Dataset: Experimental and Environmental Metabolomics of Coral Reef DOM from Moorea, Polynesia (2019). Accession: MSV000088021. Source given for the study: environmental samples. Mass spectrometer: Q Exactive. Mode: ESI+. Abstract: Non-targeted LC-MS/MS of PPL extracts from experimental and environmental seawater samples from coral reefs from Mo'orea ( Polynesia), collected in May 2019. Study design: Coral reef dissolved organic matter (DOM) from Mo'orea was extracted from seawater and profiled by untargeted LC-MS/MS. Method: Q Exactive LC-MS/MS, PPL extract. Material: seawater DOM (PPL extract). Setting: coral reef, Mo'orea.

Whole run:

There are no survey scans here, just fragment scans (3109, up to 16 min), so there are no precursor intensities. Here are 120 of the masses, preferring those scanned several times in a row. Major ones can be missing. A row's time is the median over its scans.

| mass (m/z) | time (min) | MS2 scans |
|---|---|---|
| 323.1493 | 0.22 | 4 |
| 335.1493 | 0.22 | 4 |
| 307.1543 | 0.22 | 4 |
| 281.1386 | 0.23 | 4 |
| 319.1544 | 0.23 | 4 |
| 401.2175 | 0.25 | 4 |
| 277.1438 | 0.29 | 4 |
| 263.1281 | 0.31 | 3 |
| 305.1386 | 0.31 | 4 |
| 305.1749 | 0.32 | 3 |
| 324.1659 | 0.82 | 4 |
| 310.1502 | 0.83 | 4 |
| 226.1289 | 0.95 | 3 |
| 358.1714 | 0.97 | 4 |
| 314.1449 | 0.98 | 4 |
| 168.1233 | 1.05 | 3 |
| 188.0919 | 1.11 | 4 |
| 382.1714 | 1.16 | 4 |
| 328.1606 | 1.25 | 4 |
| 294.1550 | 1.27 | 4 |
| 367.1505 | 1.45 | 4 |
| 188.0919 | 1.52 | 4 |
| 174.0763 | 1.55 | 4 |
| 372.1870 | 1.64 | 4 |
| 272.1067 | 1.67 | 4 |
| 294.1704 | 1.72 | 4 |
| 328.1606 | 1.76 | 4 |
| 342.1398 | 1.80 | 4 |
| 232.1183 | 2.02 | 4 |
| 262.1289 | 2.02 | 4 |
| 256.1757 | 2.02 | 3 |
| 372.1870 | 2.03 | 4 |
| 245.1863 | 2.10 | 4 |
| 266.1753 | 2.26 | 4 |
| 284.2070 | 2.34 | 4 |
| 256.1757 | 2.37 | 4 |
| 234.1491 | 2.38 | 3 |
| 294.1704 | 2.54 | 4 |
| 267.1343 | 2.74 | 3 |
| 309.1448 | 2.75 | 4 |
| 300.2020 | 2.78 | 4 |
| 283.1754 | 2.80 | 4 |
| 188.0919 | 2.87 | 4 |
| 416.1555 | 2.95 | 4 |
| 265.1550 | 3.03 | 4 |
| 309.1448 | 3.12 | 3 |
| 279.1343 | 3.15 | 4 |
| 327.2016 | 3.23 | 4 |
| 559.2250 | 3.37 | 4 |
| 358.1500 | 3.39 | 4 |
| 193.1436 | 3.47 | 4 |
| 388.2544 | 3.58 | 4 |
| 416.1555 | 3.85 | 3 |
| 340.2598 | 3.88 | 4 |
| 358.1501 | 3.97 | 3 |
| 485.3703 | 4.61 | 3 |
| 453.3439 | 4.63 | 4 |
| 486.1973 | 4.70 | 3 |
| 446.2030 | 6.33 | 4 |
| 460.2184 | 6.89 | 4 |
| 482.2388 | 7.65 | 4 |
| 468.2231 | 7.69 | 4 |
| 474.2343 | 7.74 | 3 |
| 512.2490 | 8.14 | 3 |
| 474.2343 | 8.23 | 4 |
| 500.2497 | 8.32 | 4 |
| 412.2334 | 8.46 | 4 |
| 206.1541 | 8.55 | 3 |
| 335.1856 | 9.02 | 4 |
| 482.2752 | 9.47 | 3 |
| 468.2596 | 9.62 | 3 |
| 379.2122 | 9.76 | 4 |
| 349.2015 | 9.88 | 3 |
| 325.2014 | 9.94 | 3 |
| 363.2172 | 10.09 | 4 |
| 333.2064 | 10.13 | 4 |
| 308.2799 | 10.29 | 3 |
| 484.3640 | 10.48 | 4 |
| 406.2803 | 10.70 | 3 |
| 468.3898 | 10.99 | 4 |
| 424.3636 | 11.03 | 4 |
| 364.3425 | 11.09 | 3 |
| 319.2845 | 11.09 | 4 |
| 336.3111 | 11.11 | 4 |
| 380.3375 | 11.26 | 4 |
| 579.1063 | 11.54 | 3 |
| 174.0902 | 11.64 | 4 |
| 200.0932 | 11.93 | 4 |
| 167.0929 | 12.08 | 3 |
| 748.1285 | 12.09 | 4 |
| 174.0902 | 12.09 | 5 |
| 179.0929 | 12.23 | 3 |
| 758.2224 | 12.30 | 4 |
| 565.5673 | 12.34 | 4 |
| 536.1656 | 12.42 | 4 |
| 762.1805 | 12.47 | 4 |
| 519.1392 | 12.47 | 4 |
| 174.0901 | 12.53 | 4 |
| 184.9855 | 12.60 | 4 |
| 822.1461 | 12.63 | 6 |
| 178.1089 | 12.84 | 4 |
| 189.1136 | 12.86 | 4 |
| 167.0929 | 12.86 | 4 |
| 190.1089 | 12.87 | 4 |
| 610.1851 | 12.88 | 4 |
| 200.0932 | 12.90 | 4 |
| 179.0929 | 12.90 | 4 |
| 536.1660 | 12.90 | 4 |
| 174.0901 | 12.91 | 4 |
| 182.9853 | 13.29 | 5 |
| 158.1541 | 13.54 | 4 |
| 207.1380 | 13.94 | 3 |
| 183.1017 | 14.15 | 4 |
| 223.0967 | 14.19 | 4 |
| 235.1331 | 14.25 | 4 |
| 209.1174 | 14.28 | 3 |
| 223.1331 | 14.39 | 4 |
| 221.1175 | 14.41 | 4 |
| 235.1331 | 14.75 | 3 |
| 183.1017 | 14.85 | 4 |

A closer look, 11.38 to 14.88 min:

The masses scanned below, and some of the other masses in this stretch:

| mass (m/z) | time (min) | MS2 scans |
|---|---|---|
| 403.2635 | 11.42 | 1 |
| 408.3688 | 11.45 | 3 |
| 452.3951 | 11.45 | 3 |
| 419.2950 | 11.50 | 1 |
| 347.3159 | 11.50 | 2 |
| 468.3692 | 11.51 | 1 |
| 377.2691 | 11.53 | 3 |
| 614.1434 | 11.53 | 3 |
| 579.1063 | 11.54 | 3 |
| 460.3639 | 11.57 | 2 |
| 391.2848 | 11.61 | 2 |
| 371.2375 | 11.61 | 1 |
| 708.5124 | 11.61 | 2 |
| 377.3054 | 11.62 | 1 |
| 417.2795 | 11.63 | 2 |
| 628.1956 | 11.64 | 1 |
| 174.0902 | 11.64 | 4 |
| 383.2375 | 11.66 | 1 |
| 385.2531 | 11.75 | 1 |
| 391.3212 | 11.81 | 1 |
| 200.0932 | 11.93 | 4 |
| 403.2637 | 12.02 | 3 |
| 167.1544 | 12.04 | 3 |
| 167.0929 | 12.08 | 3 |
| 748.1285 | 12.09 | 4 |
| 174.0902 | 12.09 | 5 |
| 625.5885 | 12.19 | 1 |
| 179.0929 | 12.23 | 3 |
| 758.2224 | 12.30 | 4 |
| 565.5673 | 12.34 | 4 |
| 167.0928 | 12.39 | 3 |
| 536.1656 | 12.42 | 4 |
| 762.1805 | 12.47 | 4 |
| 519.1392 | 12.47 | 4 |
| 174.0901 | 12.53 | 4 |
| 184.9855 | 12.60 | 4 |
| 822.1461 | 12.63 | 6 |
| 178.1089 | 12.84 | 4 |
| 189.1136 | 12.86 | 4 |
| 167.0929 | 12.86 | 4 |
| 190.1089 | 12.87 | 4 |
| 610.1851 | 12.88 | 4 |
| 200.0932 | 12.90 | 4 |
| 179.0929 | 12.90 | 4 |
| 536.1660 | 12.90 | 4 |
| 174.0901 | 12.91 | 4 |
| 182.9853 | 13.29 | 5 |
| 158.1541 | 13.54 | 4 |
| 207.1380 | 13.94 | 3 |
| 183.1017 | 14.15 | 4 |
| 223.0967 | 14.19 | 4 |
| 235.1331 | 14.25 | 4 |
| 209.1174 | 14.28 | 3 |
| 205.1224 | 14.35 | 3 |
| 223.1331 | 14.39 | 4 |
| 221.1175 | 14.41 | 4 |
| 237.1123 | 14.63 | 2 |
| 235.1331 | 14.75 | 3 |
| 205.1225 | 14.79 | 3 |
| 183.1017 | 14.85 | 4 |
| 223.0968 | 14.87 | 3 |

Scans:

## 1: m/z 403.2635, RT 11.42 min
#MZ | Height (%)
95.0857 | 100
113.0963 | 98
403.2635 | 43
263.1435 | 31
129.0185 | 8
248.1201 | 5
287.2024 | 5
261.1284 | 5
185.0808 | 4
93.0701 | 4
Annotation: Level 4: C28H35O2+.
Annotated peaks: 95.0857: C7H11+; 113.0963: C7H13O+; 261.1284: C19H17O+; 263.1435: C19H19O+; 403.2635: precursor

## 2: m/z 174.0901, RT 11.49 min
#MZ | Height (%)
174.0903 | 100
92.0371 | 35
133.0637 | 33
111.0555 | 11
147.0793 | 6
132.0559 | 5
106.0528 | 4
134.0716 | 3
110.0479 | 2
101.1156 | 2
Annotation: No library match. Formula: undetermined. Neutral losses: HCN to 147.0793. By mass alone: 134.0716 C7H8N3+, 132.0559 C7H6N3+.

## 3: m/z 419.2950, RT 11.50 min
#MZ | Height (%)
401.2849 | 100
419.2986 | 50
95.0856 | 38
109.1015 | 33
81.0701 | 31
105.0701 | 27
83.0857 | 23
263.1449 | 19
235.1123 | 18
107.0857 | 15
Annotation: The ion is C29H39O2+.
Annotated peaks: 81.0701: C6H9+; 83.0857: C6H11+; 95.0856: C7H11+; 105.0701: C8H9+; 107.0857: C8H11+; 109.1015: C8H13+; 235.1123: C17H15O+; 401.2849: C29H37O+ (H2O lost); 419.2986: precursor

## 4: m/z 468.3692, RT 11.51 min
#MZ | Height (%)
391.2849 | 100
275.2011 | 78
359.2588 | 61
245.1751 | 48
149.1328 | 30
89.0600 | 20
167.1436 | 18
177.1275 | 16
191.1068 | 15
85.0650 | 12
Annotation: Ion C27H50NO5+, likely [M+NH4]+ of C27H46O5; structure open. A better scan would help confirm this.
Annotated peaks: 85.0650: C5H9O+; 149.1328: C11H17+; 167.1436: C11H19O+; 177.1275: C12H17O+; 191.1068: C12H15O2+; 245.1751: C13H25O4+; 391.2849: C24H39O4+

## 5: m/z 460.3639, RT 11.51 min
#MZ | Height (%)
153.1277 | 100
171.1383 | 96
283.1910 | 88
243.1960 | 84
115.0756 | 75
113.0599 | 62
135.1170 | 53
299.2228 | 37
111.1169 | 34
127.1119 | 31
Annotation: Best ion formula, uncertain: C25H50NO6+.
Annotated peaks: 111.1169: C8H15+; 113.0599: C6H9O2+; 115.0756: C6H11O2+; 127.1119: C8H15O+; 135.1170: C10H15+; 153.1277: C10H17O+; 171.1383: C10H19O2+; 243.1960: C14H27O3+; 299.2228: C17H31O4+

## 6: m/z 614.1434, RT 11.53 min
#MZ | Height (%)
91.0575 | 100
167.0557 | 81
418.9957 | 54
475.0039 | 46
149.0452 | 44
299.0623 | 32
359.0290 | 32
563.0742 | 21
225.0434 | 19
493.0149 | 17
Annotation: Likely siloxane background ion.

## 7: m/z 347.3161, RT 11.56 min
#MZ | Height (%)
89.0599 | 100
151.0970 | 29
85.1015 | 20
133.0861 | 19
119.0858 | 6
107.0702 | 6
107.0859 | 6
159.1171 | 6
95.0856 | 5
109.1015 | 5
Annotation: Tentatively 2-[2-(2-tetradecoxyethoxy)ethoxy]ethanol, CCCCCCCCCCCCCCOCCOCCOCCO or a related isomer (C20H42O4, [M+H]+). Class: Organooxygen compounds.
Annotated peaks: 85.1015: C6H13+; 95.0856: C7H11+; 107.0702: C4H11O3+; 107.0859: C8H11+; 109.1015: C8H13+; 119.0858: C9H11+; 151.0970: C6H15O4+

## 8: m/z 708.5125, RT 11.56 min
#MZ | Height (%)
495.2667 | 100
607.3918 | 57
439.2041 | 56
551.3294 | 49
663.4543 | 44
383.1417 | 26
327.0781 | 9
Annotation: Likely siloxane background ion. A better scan would help confirm this.

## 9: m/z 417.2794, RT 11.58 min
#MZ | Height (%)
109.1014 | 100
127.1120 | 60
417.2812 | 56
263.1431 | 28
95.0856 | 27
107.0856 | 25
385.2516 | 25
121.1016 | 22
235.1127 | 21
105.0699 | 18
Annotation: The ion is best explained as C29H37O2+.
Annotated peaks: 95.0856: C7H11+; 105.0699: C8H9+; 107.0856: C8H11+; 109.1014: C8H13+; 121.1016: C9H13+; 127.1120: C8H15O+; 235.1127: C17H15O+; 263.1431: C19H19O+; 417.2812: precursor

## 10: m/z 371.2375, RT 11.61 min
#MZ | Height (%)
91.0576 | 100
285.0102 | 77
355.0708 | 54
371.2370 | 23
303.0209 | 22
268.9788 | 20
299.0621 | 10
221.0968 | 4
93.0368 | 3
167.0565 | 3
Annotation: Likely siloxane background ion.

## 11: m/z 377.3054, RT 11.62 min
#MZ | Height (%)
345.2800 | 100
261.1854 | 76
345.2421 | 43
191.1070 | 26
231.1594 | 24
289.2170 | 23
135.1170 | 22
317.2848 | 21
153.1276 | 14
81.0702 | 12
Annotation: The ion is C24H41O3+.
Annotated peaks: 81.0702: C6H9+; 135.1170: C10H15+; 153.1276: C10H17O+; 191.1070: C12H15O2+; 261.1854: C17H25O2+; 289.2170: C19H29O2+ (C5H12O lost); 317.2848: C22H37O+ (C2H4O2 lost); 345.2800: C23H37O2+ (CH4O lost)

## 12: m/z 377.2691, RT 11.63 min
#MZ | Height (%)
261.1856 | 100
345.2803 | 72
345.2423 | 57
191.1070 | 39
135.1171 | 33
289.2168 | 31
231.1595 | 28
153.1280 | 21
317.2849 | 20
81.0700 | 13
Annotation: The ion is C23H37O4+. A better scan would help confirm this.
Annotated peaks: 81.0700: C6H9+; 135.1171: C10H15+; 153.1280: C10H17O+; 191.1070: C12H15O2+; 231.1595: C12H23O4+; 261.1856: C17H25O2+; 289.2168: C19H29O2+ (C4H8O2 lost); 345.2423: C22H33O3+ (CH4O lost)

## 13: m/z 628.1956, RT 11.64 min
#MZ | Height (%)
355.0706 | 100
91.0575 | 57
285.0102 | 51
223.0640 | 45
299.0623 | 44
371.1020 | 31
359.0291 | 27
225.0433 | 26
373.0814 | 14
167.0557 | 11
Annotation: Likely siloxane background ion.

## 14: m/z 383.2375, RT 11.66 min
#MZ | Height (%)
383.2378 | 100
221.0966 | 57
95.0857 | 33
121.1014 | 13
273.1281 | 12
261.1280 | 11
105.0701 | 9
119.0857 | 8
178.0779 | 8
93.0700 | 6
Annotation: Formula only (level 4): ion C28H31O+; adduct uncertain.
Annotated peaks: 93.0700: C7H9+; 95.0857: C7H11+; 105.0701: C8H9+; 119.0857: C9H11+; 121.1014: C9H13+; 178.0779: C14H10+•; 221.0966: C16H13O+; 261.1280: C19H17O+; 273.1281: C20H17O+; 383.2378: precursor

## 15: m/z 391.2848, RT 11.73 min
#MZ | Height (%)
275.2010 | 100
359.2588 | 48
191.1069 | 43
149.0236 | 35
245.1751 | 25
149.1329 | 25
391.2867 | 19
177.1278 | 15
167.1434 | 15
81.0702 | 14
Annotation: Best ion formula, uncertain: C24H39O4+.
Annotated peaks: 81.0702: C6H9+; 149.0236: C8H5O3+; 149.1329: C11H17+; 167.1434: C11H19O+; 177.1278: C12H17O+; 191.1069: C12H15O2+; 245.1751: C13H25O4+; 275.2010: C18H27O2+; 359.2588: C23H35O3+ (CH4O lost); 391.2867: precursor

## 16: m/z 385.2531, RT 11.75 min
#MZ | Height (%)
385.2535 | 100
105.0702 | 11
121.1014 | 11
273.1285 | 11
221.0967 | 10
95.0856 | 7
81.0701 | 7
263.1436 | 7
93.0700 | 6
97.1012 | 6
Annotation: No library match. Candidate ion formulas, none certain: C28H33O+ 0.62. Under C28H33O+: assigned ions: 273.1285 C20H17O+, 263.1436 C19H19O+, 221.0967 C16H13O+, 121.1014 C9H13+, 105.0702 C8H9+, 97.1012 C7H13+, 95.0856 C7H11+, 93.0700 C7H9+, 81.0701 C6H9+.

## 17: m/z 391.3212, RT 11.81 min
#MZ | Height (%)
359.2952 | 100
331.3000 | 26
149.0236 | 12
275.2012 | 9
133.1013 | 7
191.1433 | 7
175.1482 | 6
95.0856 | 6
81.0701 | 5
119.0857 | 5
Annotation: The ion is C25H43O3+.
Annotated peaks: 81.0701: C6H9+; 95.0856: C7H11+; 119.0857: C9H11+; 133.1013: C10H13+; 175.1482: C13H19+; 191.1433: C13H19O+; 275.2012: C18H27O2+; 331.3000: C23H39O+ (C2H4O2 lost); 359.2952: C24H39O2+ (CH4O lost)

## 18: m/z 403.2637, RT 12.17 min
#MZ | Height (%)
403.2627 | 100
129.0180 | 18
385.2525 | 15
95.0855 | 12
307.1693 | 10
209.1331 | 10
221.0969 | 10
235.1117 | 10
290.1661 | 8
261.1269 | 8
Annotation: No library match. Formula: undetermined. Neutral losses: H2O to 385.2525. By mass alone: 95.0855 C7H11+.

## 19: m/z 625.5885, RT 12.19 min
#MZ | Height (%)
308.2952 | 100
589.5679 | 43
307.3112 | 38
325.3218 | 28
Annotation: The ion is C38H77N2O4+. Class: Fatty Acyls.
Annotated peaks: 307.3112: C20H39N2+; 308.2952: C20H38NO+; 325.3218: C20H41N2O+; 589.5679: C38H73N2O2+ (2 H2O lost)

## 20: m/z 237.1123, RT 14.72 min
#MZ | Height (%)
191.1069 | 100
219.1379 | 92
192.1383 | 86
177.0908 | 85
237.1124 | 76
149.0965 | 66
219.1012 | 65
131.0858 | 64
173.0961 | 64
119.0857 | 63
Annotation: Ion C13H17O4+, likely [M+H]+ of C13H16O4; structure open.
Annotated peaks: 119.0857: C9H11+; 131.0858: C10H11+; 149.0965: C10H13O+ (C3H4O3 lost); 173.0961: C12H13O+ (CH2O2 + H2O lost); 177.0908: C11H13O2+ (C2H4O2 lost); 191.1069: C12H15O2+ (CH2O2 lost); 219.1012: C13H15O3+ (H2O lost); 237.1124: precursor

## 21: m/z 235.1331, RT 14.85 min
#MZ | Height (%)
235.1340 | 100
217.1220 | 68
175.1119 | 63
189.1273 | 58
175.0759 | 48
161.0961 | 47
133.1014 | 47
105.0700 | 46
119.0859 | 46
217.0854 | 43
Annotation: Level 3: related to the [M+H]+ ion of parthenolide, C=C1C(=O)OC2C1CCC(C)=CCCC1(C)OC21, with -CH2 (-14.0157 Da). So [M+H]+ of C14H18O3. The formula is firmer than the structure.
Annotated peaks: 105.0700: C8H9+; 119.0859: C9H11+; 133.1014: C10H13+; 161.0961: C11H13O+ (C3H6O2 lost); 175.0759: C11H11O2+ (C3H8O lost); 175.1119: C12H15O+ (C2H4O2 lost); 189.1273: C13H17O+ (CH2O2 lost); 217.1220: C14H17O2+ (H2O lost); 235.1340: precursor

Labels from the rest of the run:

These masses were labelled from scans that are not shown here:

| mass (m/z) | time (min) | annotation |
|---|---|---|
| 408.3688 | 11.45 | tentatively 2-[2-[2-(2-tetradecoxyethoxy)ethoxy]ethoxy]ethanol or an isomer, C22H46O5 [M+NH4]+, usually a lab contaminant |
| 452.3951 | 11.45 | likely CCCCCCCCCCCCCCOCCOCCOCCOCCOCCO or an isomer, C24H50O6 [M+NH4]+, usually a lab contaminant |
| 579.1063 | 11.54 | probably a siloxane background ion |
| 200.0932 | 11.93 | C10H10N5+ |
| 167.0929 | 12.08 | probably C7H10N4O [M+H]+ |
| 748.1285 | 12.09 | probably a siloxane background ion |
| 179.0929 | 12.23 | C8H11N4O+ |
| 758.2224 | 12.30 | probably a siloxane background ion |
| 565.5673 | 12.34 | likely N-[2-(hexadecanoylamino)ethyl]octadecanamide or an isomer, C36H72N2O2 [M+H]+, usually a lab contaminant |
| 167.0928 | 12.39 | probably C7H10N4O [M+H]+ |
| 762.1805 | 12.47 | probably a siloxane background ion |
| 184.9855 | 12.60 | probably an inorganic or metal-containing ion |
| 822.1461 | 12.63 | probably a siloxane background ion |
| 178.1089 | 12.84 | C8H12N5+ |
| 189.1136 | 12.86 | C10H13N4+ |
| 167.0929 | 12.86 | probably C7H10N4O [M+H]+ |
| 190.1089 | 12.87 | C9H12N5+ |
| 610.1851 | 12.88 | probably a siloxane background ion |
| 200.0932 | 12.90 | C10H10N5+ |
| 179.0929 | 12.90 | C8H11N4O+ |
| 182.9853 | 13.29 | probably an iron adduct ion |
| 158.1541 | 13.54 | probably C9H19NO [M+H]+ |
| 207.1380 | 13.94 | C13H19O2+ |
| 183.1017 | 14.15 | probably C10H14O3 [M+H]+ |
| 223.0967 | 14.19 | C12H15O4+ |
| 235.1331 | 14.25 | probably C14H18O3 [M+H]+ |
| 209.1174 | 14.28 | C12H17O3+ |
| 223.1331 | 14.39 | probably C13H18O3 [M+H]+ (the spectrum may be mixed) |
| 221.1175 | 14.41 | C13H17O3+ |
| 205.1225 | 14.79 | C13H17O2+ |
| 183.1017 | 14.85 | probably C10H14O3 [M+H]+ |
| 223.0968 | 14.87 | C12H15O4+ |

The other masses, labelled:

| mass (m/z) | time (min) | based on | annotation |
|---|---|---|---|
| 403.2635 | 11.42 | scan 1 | C28H35O2+ |
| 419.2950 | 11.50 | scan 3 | C29H39O2+ |
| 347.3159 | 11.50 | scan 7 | tentatively 2-[2-(2-tetradecoxyethoxy)ethoxy]ethanol or an isomer, C20H42O4 [M+H]+, usually a lab contaminant |
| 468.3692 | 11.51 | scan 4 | probably C27H46O5 [M+NH4]+ |
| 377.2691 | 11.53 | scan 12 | probably C23H37O4+ |
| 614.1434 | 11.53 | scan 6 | probably a siloxane background ion |
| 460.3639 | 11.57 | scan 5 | tentatively C25H50NO6+ |
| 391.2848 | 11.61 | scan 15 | tentatively C24H39O4+ |
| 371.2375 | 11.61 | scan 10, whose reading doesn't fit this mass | unknown |
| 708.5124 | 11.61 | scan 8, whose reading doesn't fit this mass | unknown |
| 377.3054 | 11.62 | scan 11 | C24H41O3+ |
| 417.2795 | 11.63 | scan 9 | C29H37O2+ |
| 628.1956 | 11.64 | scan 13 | probably a siloxane background ion |
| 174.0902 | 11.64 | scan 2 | unknown |
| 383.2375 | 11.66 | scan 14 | C28H31O+ |
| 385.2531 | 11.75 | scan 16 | unknown |
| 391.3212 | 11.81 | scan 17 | C25H43O3+ |
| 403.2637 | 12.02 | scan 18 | unknown |
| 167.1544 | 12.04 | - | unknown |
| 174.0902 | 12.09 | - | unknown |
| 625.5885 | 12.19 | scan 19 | C38H77N2O4+ |
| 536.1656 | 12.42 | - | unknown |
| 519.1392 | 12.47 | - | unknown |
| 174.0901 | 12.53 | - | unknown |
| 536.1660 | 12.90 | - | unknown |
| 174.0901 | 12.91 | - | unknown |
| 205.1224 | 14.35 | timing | probably [M+H-H2O]+ of the molecule that gives 223.1331 (C13H18O3) |
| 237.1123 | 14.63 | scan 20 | probably C13H16O4 [M+H]+ |
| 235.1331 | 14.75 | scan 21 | probably C14H18O3 [M+H]+ |

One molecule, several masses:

- At 14.39 min, 2 masses probably come from one molecule, C13H18O3: 223.1331 [M+H]+ and 205.1224 [M+H-H2O]+.